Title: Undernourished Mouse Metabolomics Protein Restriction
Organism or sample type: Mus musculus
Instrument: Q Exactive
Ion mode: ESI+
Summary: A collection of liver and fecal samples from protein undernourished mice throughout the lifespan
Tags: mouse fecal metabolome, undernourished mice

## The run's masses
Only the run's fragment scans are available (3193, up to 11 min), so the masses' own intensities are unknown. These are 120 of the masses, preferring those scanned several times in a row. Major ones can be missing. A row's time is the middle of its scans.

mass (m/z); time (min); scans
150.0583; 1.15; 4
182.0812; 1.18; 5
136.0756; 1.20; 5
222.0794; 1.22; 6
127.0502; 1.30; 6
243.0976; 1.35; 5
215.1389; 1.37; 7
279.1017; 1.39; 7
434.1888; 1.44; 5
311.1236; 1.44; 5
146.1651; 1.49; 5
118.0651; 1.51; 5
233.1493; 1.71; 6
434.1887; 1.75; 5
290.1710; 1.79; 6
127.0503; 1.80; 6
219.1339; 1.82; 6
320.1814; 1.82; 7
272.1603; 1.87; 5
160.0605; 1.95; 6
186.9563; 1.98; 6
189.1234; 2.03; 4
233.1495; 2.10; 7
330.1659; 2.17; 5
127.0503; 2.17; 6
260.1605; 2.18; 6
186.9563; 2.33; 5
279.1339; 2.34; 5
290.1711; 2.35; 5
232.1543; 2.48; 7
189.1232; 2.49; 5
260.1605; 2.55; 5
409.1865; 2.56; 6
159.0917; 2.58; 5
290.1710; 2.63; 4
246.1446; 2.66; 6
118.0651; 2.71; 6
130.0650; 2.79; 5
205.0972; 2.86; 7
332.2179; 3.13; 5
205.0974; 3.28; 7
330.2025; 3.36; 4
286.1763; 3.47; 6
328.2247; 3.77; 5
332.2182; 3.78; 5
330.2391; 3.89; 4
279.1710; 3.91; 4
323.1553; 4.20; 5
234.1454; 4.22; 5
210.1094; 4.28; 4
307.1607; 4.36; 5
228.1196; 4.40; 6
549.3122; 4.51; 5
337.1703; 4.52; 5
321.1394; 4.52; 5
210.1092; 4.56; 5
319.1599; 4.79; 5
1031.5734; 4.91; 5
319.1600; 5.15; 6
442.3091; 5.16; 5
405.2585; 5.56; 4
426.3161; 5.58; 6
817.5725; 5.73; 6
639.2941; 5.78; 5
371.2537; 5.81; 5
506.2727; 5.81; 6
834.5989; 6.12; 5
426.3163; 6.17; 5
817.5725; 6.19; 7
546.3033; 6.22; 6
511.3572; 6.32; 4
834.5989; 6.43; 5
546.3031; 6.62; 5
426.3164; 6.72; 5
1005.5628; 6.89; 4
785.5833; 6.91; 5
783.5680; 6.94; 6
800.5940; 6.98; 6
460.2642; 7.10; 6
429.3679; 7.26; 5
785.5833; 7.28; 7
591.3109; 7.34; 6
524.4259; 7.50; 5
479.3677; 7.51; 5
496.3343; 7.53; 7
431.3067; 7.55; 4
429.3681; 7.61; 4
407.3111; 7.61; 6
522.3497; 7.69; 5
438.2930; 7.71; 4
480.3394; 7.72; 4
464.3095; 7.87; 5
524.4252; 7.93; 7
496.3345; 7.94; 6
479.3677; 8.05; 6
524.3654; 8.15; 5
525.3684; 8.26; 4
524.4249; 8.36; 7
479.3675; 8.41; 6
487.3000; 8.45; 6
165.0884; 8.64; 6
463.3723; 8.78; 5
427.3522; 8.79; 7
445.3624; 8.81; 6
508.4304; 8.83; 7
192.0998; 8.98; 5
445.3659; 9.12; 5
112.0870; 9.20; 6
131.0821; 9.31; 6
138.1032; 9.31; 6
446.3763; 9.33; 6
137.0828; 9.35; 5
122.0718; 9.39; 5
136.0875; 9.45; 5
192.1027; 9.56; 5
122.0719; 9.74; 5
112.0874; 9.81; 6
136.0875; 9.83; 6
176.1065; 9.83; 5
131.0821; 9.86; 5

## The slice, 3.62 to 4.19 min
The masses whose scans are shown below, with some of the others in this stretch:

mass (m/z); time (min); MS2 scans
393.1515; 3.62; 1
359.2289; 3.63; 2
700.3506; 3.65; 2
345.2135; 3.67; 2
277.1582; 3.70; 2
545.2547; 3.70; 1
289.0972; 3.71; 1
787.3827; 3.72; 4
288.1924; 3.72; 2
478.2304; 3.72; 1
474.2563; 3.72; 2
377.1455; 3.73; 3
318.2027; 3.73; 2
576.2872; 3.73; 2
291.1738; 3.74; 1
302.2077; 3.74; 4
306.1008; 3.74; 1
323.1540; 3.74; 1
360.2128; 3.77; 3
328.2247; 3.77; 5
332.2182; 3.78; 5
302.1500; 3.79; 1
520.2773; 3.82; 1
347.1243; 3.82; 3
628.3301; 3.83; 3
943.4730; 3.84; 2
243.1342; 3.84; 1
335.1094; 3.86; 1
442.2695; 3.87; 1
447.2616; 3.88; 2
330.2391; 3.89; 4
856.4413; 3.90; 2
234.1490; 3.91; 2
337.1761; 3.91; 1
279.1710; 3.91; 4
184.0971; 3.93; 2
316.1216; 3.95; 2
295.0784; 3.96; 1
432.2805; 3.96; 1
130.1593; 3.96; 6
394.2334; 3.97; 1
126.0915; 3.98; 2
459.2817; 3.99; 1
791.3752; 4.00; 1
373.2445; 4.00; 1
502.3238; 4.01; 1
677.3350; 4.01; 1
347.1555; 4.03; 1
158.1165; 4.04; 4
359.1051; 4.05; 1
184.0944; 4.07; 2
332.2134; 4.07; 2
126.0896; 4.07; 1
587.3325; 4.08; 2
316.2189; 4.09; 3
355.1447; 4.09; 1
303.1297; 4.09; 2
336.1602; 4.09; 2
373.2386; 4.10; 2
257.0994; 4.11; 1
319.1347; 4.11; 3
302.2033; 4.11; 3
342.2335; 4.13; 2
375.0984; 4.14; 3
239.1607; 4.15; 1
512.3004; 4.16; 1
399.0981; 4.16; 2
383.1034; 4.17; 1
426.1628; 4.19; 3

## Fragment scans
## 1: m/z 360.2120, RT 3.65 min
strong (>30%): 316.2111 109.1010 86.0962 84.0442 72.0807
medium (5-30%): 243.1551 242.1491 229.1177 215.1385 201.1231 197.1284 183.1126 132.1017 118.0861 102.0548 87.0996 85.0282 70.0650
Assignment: [M+H]+ of C16H29N3O6; a weak lead is Glu-Val-Ile, CCC(C)C(NC(=O)C(NC(=O)C(N)CCC(=O)O)C(C)C)C(=O)O or something close to it. Likely class: Carboxylic acids and derivatives.
Fragment ions:
- 70.0650 C4H8N+
- 72.0807 C4H10N+
- 84.0442 C4H6NO+
- 85.0282 C4H5O2+
- 86.0962 C5H12N+
- 102.0548 C4H8NO2+
- 109.1010 C8H13+
- 118.0861 C5H12NO2+
- 132.1017 C6H14NO2+
- 183.1126 C9H15N2O2+
- 197.1284 C10H17N2O2+
- 201.1231 C9H17N2O3+
- 215.1385 C10H19N2O3+
- 229.1177 C10H17N2O4+
- 242.1491 C11H20N3O3+

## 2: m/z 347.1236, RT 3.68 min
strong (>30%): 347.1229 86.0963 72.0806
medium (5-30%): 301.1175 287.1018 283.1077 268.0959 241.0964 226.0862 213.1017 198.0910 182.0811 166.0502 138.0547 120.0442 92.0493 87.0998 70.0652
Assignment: Tentative composition C17H19N2O6+.
Fragment ions:
- 70.0652 C4H8N+
- 72.0806 C4H10N+
- 86.0963 C5H12N+
- 92.0493 C6H6N+
- 120.0442 C7H6NO+
- 138.0547 C7H8NO2+
- 166.0502 C8H8NO3+
- 182.0811 C9H12NO3+
- 198.0910 C13H12NO+
- 213.1017 C13H13N2O+
- 226.0862 C14H12NO2+
- 241.0964 C14H13N2O2+
- 268.0959 C16H14NO3+
- 283.1077 C16H15N2O3+
- 287.1018 C15H15N2O4+
- 301.1175 C16H17N2O4+
- 347.1229 C17H19N2O6+ precursor

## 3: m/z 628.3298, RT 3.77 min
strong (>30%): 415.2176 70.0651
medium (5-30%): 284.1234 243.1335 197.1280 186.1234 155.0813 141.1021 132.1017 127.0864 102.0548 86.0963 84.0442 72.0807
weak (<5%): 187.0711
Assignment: Ion C27H46N7O10+, likely [M+H]+ of C27H45N7O10; structure open. Likely class: Carboxylic acids and derivatives.
Fragment ions:
- 70.0651 C4H8N+
- 72.0807 C4H10N+
- 84.0442 C4H6NO+
- 86.0963 C5H12N+
- 102.0548 C4H8NO2+
- 127.0864 C6H11N2O+
- 132.1017 C6H14NO2+
- 141.1021 C7H13N2O+
- 155.0813 C7H11N2O2+
- 186.1234 C8H16N3O2+
- 187.0711 C7H11N2O4+
- 197.1280 C10H17N2O2+
- 243.1335 C11H19N2O4+
- 284.1234 C12H18N3O5+
- 415.2176 C18H31N4O7+

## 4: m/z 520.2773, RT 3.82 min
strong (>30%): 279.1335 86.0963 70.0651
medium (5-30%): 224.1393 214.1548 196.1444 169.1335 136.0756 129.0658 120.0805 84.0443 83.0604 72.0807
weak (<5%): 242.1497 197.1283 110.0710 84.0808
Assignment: Ion formula C25H38N5O7+; adduct and structure open.
Fragment ions:
- 70.0651 C4H8N+
- 72.0807 C4H10N+
- 83.0604 C4H7N2+
- 84.0443 C4H6NO+
- 84.0808 C5H10N+
- 86.0963 C5H12N+
- 110.0710 C5H8N3+
- 120.0805 C8H10N+
- 129.0658 C5H9N2O2+
- 136.0756 C8H10NO+
- 169.1335 C9H17N2O+
- 196.1444 C10H18N3O+
- 197.1283 C10H17N2O2+
- 214.1548 C10H20N3O2+
- 224.1393 C11H18N3O2+
- 242.1497 C11H20N3O3+
- 279.1335 C14H19N2O4+

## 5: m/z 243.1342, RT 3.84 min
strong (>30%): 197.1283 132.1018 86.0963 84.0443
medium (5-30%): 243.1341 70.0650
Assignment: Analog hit: Pyroglutamylvaline | CC(C)C(NC(=O)C1CCC(=O)N1)C(=O)O | [M+H]+ | delta +14.0157 | +CH2. 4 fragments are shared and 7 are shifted. Likely C11H18N2O4, observed as [M+H]+. Likely change: one more CH2 (methylated form or homolog). The scaffold is a hypothesis.
Fragment ions:
- 70.0650 C4H8N+
- 84.0443 C4H6NO+
- 86.0963 C5H12N+
- 132.1018 C6H14NO2+
- 197.1283 C10H17N2O2+
- 243.1341 C11H19N2O4+ precursor

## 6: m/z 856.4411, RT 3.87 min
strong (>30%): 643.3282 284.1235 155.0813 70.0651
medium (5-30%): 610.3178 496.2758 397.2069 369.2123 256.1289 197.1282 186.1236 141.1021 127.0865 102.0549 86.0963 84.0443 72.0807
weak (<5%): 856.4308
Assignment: Ion C37H62N9O14+, likely [M+H]+ of C37H61N9O14; structure open.
Fragment ions:
- 70.0651 C4H8N+
- 72.0807 C4H10N+
- 84.0443 C4H6NO+
- 86.0963 C5H12N+
- 102.0549 C4H8NO2+
- 127.0865 C6H11N2O+
- 141.1021 C7H13N2O+
- 155.0813 C7H11N2O2+
- 186.1236 C8H16N3O2+
- 197.1282 C10H17N2O2+
- 284.1235 C12H18N3O5+
- 856.4308 C37H62N9O14+ precursor

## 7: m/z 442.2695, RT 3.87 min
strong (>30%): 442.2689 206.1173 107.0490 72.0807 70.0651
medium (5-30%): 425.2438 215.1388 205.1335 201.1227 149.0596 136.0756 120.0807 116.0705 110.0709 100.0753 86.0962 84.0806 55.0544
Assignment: Ion C25H36N3O4+, likely [M+H]+ of C25H35N3O4; structure open. Likely class: Phenols.
Candidates for C25H35N3O4 [M+H]+, with the chance of each:
- NCCCCN(CCCNC(=O)CCc1ccc(O)cc1)C(=O)CCc1ccc(O)cc1 (in silico), p=0.17
- O=C(CCc1ccc(O)cc1)NCCCCNCCCNC(=O)CCc1ccc(O)cc1 (in silico), p=0.03
- other, p=0.80
Fragment ions:
- 55.0544 C4H7+
- 70.0651 C4H8N+
- 72.0807 C4H10N+
- 84.0806 C5H10N+
- 86.0962 C5H12N+
- 100.0753 C5H10NO+
- 107.0490 C7H7O+
- 110.0709 C5H8N3+
- 116.0705 C5H10NO2+
- 120.0807 C8H10N+
- 136.0756 C8H10NO+
- 149.0596 C9H9O2+
- 201.1227 C9H17N2O3+
- 205.1335 C12H17N2O+
- 206.1173 C12H16NO2+
- 215.1388 C10H19N2O3+
- 425.2438 C25H33N2O4+
- 442.2689 C25H36N3O4+ precursor

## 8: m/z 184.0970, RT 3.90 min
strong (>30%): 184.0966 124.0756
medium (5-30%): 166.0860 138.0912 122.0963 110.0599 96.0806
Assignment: Ion C9H14NO3+, likely [M+H]+ of C9H13NO3; structure open.
Candidates for C9H13NO3 [M+H]+, with the chance of each:
- CC1(C)OC(=O)C2C(=O)NCCC21, p=0.07
- O=C(O)CC12CCCN1C(=O)CC2 (in silico), p=0.04
- other, p=0.89
Fragment ions:
- 96.0806 C6H10N+
- 110.0599 C6H8NO+
- 122.0963 C8H12N+
- 124.0756 C7H10NO+
- 138.0912 C8H12NO+
- 166.0860 C9H12NO2+
- 184.0966 C9H14NO3+ precursor

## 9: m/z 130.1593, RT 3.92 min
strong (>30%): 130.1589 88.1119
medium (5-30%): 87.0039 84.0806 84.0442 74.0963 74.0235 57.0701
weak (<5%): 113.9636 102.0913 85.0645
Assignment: Ion formula C8H20N+; adduct and structure open. Likely class: Organonitrogen compounds.
Fragment ions:
- 57.0701 C4H9+
- 74.0963 C4H12N+
- 88.1119 C5H14N+
- 130.1589 C8H20N+ precursor

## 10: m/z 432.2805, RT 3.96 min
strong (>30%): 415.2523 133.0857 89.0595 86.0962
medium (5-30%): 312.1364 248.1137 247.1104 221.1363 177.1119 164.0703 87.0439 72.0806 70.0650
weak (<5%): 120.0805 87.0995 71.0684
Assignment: Ion formula C18H42NO10+; adduct and structure open. Likely class: Organooxygen compounds.
Fragment ions:
- 87.0439 C4H7O2+
- 89.0595 C4H9O2+
- 133.0857 C6H13O3+
- 164.0703 C9H10NO2+
- 177.1119 C8H17O4+
- 415.2523 C18H39O10+

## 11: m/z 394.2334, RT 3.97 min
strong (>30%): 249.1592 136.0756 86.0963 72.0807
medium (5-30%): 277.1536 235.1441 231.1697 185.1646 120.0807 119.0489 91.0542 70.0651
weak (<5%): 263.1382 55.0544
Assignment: Ion C20H32N3O5+, likely [M+H]+ of C20H31N3O5; structure open.
Candidates for C20H31N3O5 [M+H]+, with the chance of each:
- Tyr-Val-Leu, CC(C)CC(NC(=O)C(NC(=O)C(N)Cc1ccc(O)cc1)C(C)C)C(=O)O, p=0.07
- Val-Tyr-Ile, CCC(C)C(NC(=O)C(Cc1ccc(O)cc1)NC(=O)C(N)C(C)C)C(=O)O, p=0.03
- other, p=0.90
Fragment ions:
- 55.0544 C4H7+
- 70.0651 C4H8N+
- 72.0807 C4H10N+
- 86.0963 C5H12N+
- 91.0542 C7H7+
- 119.0489 C8H7O+
- 120.0807 C8H10N+
- 136.0756 C8H10NO+
- 185.1646 C10H21N2O+
- 231.1697 C11H23N2O3+
- 235.1441 C13H19N2O2+
- 249.1592 C14H21N2O2+
- 263.1382 C14H19N2O3+
- 277.1536 C15H21N2O3+

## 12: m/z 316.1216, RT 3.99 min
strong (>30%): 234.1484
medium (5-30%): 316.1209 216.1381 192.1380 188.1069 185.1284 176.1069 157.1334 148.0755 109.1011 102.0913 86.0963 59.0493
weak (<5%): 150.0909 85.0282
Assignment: Tentative composition C14H22NO5S+. This spectrum alone may not be enough to confirm it.
Candidates for C14H22NO5S [M]+, with the chance of each:
- CSCc1ccc(C(=O)OC(CC(=O)O)C[N+](C)(C)C)o1 (in silico), p=0.10
- other, p=0.90
Fragment ions:
- 59.0493 C3H7O+
- 85.0282 C4H5O2+
- 86.0963 C5H12N+
- 102.0913 C5H12NO+
- 109.1011 C8H13+
- 148.0755 C9H10NO+
- 150.0909 C9H12NO+
- 176.1069 C11H14NO+
- 188.1069 C12H14NO+
- 192.1380 C12H18NO+
- 216.1381 C14H18NO+
- 234.1484 C14H20NO2+
- 316.1209 C14H22NO5S+ precursor

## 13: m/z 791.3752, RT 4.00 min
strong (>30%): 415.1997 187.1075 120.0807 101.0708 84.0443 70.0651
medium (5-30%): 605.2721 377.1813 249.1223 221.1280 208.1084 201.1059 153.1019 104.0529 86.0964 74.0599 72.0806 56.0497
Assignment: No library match. No confident formula. Fragments with one fitting formula: 120.0807 C8H10N+, 101.0708 C4H9N2O+, 86.0964 C5H12N+, 84.0443 C4H6NO+, 74.0599 C3H8NO+, 72.0806 C4H10N+, 70.0651 C4H8N+, 56.0497 C3H6N+.

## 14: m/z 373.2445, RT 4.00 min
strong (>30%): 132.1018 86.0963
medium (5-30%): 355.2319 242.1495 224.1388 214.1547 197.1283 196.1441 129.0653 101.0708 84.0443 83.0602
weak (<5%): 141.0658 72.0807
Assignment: Ion C17H33N4O5+, likely [M+H]+ of C17H32N4O5; structure open.
Candidates for C17H32N4O5 [M+H]+, with the chance of each:
- Gln-Ile-Leu, CCC(C)C(NC(=O)C(N)CCC(N)=O)C(=O)NC(CC(C)C)C(=O)O, p=0.08
- Gln-Leu-Ile, CCC(C)C(NC(=O)C(CC(C)C)NC(=O)C(N)CCC(N)=O)C(=O)O, p=0.05
- Gln-Leu-Leu, CC(C)CC(NC(=O)C(CC(C)C)NC(=O)C(N)CCC(N)=O)C(=O)O, p=0.05
- other, p=0.82
Fragment ions:
- 72.0807 C4H10N+
- 83.0602 C4H7N2+
- 84.0443 C4H6NO+
- 86.0963 C5H12N+
- 101.0708 C4H9N2O+
- 129.0653 C5H9N2O2+
- 132.1018 C6H14NO2+
- 141.0658 C6H9N2O2+
- 196.1441 C10H18N3O+
- 197.1283 C10H17N2O2+
- 214.1547 C10H20N3O2+
- 224.1388 C11H18N3O2+
- 242.1495 C11H20N3O3+
- 355.2319 C17H31N4O4+

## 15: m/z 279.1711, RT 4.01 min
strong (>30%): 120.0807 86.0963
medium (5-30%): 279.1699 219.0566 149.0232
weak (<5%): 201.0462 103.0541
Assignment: Ion C15H23N2O3+, likely [M+H]+ of C15H22N2O3; structure open. Likely class: Carboxylic acids and derivatives.
Candidates for C15H22N2O3 [M+H]+, with the chance of each:
- H-Leu-Phe-OH, CC(C)CC(N)C(=O)NC(Cc1ccccc1)C(=O)O, p=0.12
- H-Phe-Leu-OH, CC(C)CC(NC(=O)C(N)Cc1ccccc1)C(=O)O, p=0.06
- H-Ile-Phe, CCC(C)C(N)C(=O)NC(Cc1ccccc1)C(=O)O, p=0.05
- Phenylalanylisoleucine, CCC(C)C(NC(=O)C(N)Cc1ccccc1)C(=O)O, p=0.03
- other, p=0.74
Fragment ions:
- 86.0963 C5H12N+
- 103.0541 C8H7+
- 120.0807 C8H10N+
- 149.0232 C8H5O3+
- 279.1699 C15H23N2O3+ precursor

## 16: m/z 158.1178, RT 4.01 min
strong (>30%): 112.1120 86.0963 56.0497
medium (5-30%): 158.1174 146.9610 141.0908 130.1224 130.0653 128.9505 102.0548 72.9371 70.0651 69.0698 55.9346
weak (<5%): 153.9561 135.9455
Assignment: Ion C8H16NO2+, likely [M+H]+ of C8H15NO2; structure open.
Candidates for C8H15NO2 [M+H]+, with the chance of each:
- 2-methyl-4-(2-methylpropyl)-1,3-oxazolidin-5-one, CC(C)CC1NC(C)OC1=O, p=0.08
- 2-(ethenylamino)-4-methylpentanoic acid, C=CNC(CC(C)C)C(=O)O, p=0.05
- other, p=0.87
Fragment ions:
- 56.0497 C3H6N+
- 69.0698 C5H9+
- 70.0651 C4H8N+
- 86.0963 C5H12N+
- 102.0548 C4H8NO2+
- 112.1120 C7H14N+
- 130.1224 C7H16NO+
- 141.0908 C8H13O2+
- 158.1174 C8H16NO2+ precursor

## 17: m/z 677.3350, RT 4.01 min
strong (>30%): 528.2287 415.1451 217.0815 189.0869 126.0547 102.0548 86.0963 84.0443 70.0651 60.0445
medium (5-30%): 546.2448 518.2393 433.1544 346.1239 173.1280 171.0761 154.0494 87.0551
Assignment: Ion C28H49N6O13+, likely [M+H]+ of C28H48N6O13; structure open.
Fragment ions:
- 60.0445 C2H6NO+
- 70.0651 C4H8N+
- 84.0443 C4H6NO+
- 86.0963 C5H12N+
- 87.0551 C3H7N2O+
- 102.0548 C4H8NO2+
- 126.0547 C6H8NO2+
- 154.0494 C7H8NO3+
- 171.0761 C7H11N2O3+
- 173.1280 C8H17N2O2+
- 189.0869 C7H13N2O4+
- 217.0815 C8H13N2O5+
- 433.1544 C16H25N4O10+
- 528.2287 C22H34N5O10+
- 546.2448 C27H36N3O9+

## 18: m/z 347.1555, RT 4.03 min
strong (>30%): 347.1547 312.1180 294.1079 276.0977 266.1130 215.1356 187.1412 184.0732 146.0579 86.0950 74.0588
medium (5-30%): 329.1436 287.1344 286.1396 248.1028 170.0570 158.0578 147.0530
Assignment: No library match. No confident formula. Mass differences fit H2O to 329.1436, H2O + NH3 to 312.1180, C2H4O2 to 287.1344.

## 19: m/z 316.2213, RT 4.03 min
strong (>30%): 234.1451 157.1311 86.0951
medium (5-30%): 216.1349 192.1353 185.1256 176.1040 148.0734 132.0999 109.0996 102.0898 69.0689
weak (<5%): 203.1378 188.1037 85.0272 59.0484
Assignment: Tentative composition C15H30N3O4+. A better scan would help confirm this.

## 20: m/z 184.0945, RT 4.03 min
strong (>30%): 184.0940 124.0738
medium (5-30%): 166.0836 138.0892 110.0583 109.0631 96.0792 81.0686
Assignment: Tentative composition C7H15NNaO3+. Another ion of the same compound would help confirm this.
Fragment ions:
- 96.0792 C4H11NNa+
- 109.0631 C5H10NaO+
- 110.0583 C4H9NNaO+
- 124.0738 C5H11NNaO+
- 138.0892 C6H13NNaO+
- 166.0836 C7H13NNaO2+
- 184.0940 C7H15NNaO3+ precursor

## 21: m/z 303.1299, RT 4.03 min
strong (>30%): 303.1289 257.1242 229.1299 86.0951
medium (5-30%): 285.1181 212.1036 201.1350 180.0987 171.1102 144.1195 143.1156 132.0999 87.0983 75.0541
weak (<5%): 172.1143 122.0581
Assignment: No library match. No confident formula. Mass differences fit CH2O2 to 257.1242, C2H2O3 to 229.1299.

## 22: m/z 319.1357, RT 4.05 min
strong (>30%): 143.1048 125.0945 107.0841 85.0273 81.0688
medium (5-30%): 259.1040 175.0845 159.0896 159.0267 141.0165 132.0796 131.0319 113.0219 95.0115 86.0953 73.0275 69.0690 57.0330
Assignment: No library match. No confident formula. Fragments with one fitting formula: 57.0330 C3H5O+.

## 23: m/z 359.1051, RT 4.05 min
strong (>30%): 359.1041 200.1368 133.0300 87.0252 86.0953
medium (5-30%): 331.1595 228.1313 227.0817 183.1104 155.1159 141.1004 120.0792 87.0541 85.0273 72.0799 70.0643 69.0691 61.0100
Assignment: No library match. No confident formula. Fragments with one fitting formula: 72.0799 C4H10N+, 70.0643 C4H8N+, 69.0691 C5H9+.

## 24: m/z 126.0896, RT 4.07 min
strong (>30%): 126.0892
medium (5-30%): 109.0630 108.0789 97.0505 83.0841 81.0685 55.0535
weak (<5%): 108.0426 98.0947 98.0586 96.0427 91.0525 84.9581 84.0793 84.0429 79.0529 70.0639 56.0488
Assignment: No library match. No confident formula. Mass differences fit NH3 to 109.0630, H2O to 108.0789, HNCO to 83.0841, CH3NO to 81.0685. Fragments with one fitting formula: 97.0505 C3H5N4+, 56.0488 C3H6N+, 55.0535 C4H7+.

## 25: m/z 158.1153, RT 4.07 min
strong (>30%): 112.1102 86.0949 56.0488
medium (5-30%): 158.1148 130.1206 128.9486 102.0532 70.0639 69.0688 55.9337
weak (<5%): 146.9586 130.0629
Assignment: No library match. No confident formula. Mass differences fit CH2O2 to 112.1102, C4H8 to 102.0532. Fragments with one fitting formula: 56.0488 C3H6N+.

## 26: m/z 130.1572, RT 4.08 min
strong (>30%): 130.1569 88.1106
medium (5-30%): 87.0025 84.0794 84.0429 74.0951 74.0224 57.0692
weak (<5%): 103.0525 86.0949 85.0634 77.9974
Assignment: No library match. No confident formula. Mass differences fit C3H6 to 88.1106, C4H8 to 74.0951. Fragments with one fitting formula: 57.0692 C4H9+.

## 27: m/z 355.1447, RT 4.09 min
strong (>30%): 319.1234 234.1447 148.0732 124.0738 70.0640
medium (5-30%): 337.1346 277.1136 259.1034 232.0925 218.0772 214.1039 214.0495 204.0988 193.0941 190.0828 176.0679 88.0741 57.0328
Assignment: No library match. No confident formula. Mass differences fit H2O to 337.1346, 2 H2O to 319.1234. Fragments with one fitting formula: 57.0328 C3H5O+.

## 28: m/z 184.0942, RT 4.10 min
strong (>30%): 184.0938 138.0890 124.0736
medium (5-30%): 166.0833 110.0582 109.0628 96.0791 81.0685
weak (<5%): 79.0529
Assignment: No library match. Ranked ion formulas (unconfirmed): C7H15NNaO3+ 0.35. Mass differences fit H2O to 166.0833, CH2O2 to 138.0890, C2H4O2 to 124.0736.

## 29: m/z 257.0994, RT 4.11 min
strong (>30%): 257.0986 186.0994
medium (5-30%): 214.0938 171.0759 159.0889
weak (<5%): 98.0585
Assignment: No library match. No confident formula. Mass differences fit HNCO to 214.0938.

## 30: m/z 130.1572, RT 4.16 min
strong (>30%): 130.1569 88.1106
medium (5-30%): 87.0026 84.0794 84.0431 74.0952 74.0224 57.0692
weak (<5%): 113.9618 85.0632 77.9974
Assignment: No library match. No confident formula. Mass differences fit C3H6 to 88.1106, C4H8 to 74.0952. Fragments with one fitting formula: 57.0692 C4H9+.

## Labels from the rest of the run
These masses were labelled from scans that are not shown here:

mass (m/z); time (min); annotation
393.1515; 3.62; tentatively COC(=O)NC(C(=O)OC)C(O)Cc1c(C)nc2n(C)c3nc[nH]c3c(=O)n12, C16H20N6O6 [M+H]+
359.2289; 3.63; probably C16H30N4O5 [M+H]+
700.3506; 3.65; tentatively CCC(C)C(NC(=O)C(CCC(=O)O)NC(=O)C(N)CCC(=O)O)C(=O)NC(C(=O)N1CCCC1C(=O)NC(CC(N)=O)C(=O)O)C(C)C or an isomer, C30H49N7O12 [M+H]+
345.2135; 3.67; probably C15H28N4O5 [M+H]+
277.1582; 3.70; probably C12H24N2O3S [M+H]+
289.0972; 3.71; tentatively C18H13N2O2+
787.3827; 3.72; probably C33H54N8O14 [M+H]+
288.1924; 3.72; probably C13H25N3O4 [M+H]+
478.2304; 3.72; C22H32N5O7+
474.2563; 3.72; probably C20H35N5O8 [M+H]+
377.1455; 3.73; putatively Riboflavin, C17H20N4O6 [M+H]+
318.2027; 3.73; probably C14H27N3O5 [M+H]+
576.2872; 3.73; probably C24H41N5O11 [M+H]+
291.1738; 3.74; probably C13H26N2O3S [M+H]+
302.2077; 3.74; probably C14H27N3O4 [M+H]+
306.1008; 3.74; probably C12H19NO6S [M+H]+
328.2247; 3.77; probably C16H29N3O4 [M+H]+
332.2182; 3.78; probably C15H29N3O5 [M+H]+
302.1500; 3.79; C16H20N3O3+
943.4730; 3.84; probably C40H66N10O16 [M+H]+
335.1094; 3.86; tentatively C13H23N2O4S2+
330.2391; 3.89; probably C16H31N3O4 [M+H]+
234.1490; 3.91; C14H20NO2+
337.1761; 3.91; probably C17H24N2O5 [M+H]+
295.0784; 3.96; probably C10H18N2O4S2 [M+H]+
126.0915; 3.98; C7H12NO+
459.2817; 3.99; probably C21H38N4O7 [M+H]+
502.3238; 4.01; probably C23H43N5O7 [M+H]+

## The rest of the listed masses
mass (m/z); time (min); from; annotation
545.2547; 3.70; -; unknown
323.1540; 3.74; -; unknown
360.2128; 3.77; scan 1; tentatively Glu-Val-Ile or an isomer, C16H29N3O6 [M+H]+
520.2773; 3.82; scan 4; C25H38N5O7+
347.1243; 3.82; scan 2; tentatively C17H19N2O6+
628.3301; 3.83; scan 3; probably C27H45N7O10 [M+H]+
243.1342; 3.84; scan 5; probably C11H18N2O4 [M+H]+
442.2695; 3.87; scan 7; probably C25H35N3O4 [M+H]+
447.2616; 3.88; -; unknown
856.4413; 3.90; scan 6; probably C37H61N9O14 [M+H]+
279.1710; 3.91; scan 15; probably C15H22N2O3 [M+H]+
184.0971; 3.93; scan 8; probably C9H13NO3 [M+H]+
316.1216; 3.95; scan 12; tentatively C14H22NO5S+
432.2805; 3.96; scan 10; C18H42NO10+
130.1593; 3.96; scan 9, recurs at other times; C8H20N+ (perhaps background, or a peak's tail)
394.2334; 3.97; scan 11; probably C20H31N3O5 [M+H]+
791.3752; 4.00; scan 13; unknown
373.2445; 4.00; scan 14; probably C17H32N4O5 [M+H]+
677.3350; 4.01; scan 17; probably C28H48N6O13 [M+H]+
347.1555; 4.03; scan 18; unknown
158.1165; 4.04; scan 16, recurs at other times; probably C8H15NO2 [M+H]+ (perhaps background, or a peak's tail)
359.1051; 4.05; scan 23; unknown
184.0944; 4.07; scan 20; tentatively C7H15NNaO3+
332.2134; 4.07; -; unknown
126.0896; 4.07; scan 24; unknown
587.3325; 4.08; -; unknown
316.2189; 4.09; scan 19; tentatively C15H30N3O4+
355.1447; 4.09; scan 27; unknown
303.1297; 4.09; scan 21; unknown
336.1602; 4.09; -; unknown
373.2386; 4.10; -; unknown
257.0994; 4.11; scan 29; unknown
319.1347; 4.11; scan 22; unknown
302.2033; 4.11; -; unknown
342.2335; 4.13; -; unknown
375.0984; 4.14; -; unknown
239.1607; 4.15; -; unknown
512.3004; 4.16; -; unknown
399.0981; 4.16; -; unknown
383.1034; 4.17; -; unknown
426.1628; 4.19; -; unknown